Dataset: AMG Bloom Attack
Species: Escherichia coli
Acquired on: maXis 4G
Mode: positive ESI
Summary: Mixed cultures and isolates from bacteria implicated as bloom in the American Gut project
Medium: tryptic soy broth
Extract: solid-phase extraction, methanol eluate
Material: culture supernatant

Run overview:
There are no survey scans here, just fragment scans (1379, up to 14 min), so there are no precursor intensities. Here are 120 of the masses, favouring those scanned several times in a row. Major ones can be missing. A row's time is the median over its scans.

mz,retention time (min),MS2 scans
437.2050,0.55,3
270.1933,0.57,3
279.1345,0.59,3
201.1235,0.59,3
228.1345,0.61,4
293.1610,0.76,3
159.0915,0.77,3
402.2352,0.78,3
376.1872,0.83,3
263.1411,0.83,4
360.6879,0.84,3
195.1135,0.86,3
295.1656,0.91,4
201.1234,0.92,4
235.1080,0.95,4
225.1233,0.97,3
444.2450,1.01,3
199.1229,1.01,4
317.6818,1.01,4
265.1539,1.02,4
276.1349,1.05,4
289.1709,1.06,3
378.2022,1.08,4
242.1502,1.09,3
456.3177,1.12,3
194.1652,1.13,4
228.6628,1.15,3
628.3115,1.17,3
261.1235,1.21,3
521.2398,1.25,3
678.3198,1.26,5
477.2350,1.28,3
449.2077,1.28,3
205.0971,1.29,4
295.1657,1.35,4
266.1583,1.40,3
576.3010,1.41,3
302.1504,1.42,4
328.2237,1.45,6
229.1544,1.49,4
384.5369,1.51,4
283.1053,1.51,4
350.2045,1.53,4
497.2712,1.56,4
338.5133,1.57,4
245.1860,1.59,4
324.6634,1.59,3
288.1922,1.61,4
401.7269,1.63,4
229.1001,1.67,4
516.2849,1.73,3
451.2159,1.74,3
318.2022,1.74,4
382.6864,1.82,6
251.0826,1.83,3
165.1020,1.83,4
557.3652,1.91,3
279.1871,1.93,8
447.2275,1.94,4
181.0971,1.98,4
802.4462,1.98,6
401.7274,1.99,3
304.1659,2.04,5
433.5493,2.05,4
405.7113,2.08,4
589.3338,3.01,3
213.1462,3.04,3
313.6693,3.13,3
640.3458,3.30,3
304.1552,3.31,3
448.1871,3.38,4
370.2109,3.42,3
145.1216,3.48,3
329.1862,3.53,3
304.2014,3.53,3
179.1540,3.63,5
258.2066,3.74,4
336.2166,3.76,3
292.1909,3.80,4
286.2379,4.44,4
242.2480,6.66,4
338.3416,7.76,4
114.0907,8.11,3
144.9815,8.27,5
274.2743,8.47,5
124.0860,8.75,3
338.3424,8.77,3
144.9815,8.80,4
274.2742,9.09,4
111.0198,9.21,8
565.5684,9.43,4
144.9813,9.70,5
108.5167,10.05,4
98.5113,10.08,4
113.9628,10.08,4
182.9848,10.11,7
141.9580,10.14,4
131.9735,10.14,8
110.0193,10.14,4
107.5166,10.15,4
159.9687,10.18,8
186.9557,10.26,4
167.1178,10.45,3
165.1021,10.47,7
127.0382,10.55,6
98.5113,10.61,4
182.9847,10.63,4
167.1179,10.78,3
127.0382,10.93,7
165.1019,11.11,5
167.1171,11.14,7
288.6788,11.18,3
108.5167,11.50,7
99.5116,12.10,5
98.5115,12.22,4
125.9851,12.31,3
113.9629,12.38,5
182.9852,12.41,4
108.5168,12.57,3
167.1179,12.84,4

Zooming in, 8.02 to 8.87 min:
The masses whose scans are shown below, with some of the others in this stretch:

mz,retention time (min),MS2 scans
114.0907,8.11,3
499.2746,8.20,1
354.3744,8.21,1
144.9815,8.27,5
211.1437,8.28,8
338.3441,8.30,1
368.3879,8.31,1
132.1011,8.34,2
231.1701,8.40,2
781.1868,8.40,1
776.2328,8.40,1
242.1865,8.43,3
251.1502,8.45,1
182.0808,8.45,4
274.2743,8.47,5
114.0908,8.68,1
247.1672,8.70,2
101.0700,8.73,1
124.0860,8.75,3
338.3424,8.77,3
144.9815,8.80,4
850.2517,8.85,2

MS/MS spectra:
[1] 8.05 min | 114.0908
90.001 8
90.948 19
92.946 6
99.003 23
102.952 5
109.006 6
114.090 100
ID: Ion formula probably C6H12NO+. This scan alone may not settle the call.

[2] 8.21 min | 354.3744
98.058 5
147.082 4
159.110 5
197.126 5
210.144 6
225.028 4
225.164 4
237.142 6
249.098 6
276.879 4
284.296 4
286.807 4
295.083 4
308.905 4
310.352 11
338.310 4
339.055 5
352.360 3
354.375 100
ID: The ion is C23H48NO+. This scan alone may not settle the call.

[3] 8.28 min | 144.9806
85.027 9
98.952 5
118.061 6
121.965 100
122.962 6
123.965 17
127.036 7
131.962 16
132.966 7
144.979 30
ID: Likely inorganic or metal-containing ion.

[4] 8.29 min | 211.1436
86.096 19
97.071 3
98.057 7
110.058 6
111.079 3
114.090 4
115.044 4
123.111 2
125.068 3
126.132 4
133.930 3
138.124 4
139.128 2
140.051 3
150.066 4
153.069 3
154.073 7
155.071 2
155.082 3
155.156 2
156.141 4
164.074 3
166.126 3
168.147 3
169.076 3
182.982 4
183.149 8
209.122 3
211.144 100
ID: Tentatively Cyclo(proline-leucine), CC(C)CC1NC(=O)C2CCCN2C1=O or a related isomer (C11H18N2O2, [M+H]+).

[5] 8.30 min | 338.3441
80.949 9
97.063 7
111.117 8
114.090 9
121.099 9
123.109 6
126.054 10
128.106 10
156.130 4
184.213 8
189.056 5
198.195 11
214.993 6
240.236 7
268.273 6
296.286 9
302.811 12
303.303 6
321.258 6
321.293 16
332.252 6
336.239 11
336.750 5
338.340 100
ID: Ion formula probably C22H44NO+. This scan alone may not settle the call.

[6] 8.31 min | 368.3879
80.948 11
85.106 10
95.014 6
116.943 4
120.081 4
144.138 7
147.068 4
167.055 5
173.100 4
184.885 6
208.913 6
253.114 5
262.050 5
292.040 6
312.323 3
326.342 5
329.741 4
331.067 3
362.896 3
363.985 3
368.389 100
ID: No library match. No formula scored well. Neutral losses: C3H6 to 326.342, C4H8 to 312.323. Small ions: 120.081 C8H10N+. Often a marker: 120.081 (phenylalanine immonium); isomers are possible.

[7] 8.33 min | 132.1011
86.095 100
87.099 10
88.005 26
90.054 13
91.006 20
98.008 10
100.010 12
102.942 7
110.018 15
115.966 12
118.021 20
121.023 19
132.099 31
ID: The ion is C6H14NO2+. This scan alone may not settle the call.

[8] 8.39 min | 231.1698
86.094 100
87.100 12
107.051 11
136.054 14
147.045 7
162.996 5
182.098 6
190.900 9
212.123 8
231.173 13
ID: The ion is C11H23N2O3+. This scan alone may not settle the call. Some main peaks are unassigned, so the spectrum may be mixed.

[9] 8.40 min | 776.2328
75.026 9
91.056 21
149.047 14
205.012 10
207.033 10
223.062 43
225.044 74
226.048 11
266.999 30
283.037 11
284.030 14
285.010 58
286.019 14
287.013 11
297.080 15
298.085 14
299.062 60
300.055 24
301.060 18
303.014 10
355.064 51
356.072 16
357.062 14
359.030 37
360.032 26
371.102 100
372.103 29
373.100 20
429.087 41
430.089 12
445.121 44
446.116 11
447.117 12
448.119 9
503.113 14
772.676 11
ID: Likely siloxane background ion. This scan alone may not settle the call.

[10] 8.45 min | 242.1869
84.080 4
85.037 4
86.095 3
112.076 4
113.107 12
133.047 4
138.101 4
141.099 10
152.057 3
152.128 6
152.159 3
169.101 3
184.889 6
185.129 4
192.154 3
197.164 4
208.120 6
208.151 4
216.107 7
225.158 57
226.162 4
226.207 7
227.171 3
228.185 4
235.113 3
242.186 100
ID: Likely formula C12H23N3O2 ([M+H]+, ion C12H24N3O2+). This scan alone may not settle the call.
Ranked candidates for C12H23N3O2 [M+H]+: 3-(4-aminobutyl)-6-(2-methylpropyl)piperazine-2,5-dione, CC(C)CC1NC(=O)C(CCCCN)NC1=O: 15%; something else: 85%
Peak formulas, by exact mass: m/z 84.080 C5H10N+; m/z 86.095 C5H12N+; m/z 112.076 C6H10NO+; m/z 113.107 C6H13N2+; m/z 138.101 C7H12N3+; m/z 185.129 C9H17N2O2+ (C3H7N lost); m/z 197.164 C11H21N2O+ (CH3NO lost); m/z 225.158 C12H21N2O2+ (NH3 lost); m/z 242.186 C12H24N3O2+ (precursor)

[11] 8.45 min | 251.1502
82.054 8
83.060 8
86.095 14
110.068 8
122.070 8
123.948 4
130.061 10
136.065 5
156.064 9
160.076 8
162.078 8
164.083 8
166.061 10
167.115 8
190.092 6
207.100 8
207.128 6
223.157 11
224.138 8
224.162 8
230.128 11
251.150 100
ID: Ion formula probably C12H19N4O2+. Likely class: Carboxylic acids and derivatives. This scan alone may not settle the call.
Peak formulas, by exact mass: m/z 83.060 C4H7N2+; m/z 86.095 C5H12N+; m/z 122.070 C6H8N3+; m/z 130.061 C4H8N3O2+; m/z 160.076 C10H10NO+ (C2H9N3O lost); m/z 166.061 C7H8N3O2+ (C5H11N lost); m/z 224.138 C11H18N3O2+ (HCN lost); m/z 251.150 C12H19N4O2+ (precursor)

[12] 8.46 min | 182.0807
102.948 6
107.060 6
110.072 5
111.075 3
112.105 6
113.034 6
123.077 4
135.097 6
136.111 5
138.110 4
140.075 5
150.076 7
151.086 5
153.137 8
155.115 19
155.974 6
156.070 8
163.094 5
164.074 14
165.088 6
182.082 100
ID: The ion is C9H12NO3+. This scan alone may not settle the call.

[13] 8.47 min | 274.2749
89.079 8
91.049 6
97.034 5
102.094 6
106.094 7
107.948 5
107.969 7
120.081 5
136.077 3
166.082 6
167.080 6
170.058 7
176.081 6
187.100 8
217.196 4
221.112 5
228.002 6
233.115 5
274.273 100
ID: Ion formula probably C16H36NO2+. This scan alone may not settle the call.

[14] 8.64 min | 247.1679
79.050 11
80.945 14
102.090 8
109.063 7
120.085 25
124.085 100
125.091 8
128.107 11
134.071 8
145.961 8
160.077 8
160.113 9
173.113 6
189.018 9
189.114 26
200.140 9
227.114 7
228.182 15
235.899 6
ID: Ion formula probably C12H19N6+. This scan alone may not settle the call.
Peak formulas, by exact mass: m/z 124.085 C6H10N3+; m/z 134.071 C7H8N3+; m/z 189.114 C10H13N4+ (C2H6N2 lost)

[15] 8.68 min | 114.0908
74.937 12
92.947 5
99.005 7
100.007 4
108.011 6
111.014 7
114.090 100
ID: Ion formula probably C6H12NO+. This scan alone may not settle the call.

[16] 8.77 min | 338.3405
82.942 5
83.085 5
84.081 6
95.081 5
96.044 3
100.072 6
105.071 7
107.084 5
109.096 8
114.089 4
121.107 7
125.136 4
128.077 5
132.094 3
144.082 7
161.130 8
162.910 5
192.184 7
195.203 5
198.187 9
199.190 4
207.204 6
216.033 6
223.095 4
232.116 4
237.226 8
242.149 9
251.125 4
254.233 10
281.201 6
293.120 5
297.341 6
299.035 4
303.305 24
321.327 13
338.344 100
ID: Ion formula probably C22H44NO+. This scan alone may not settle the call.

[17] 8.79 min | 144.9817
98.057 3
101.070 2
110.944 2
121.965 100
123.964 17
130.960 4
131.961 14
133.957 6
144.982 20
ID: Likely inorganic or metal-containing ion.

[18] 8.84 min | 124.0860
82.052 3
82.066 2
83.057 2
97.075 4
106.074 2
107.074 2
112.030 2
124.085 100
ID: Ion formula probably C6H10N3+.
Peak formulas, by exact mass: m/z 82.066 C5H8N+ (CH2N2 lost); m/z 97.075 C5H9N2+ (HCN lost); m/z 124.085 C6H10N3+ (precursor)

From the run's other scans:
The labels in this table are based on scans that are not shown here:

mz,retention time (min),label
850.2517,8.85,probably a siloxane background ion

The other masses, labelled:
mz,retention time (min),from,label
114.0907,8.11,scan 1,tentatively C6H12NO+
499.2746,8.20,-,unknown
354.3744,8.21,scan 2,probably C23H48NO+
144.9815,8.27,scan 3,probably an inorganic or metal-containing ion
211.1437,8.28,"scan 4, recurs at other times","tentatively Cyclo(proline-leucine) or an isomer, C11H18N2O2 [M+H]+ (perhaps background, or a peak's tail)"
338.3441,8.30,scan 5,tentatively C22H44NO+
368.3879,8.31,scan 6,unknown
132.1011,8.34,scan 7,probably C6H14NO2+
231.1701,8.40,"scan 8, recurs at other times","probably C11H23N2O3+ (the spectrum may be mixed) (perhaps background, or a peak's tail)"
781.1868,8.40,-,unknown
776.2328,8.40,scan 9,probably a siloxane background ion
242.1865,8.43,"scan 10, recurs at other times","probably C12H23N3O2 [M+H]+ (perhaps background, or a peak's tail)"
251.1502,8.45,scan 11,tentatively C12H19N4O2+
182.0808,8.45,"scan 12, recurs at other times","probably C9H12NO3+ (perhaps background, or a peak's tail)"
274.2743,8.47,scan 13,tentatively C16H36NO2+
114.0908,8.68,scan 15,tentatively C6H12NO+
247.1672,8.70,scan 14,tentatively C12H19N6+
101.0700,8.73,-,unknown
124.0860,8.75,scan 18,tentatively C6H10N3+
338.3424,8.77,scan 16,tentatively C22H44NO+
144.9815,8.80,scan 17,probably an inorganic or metal-containing ion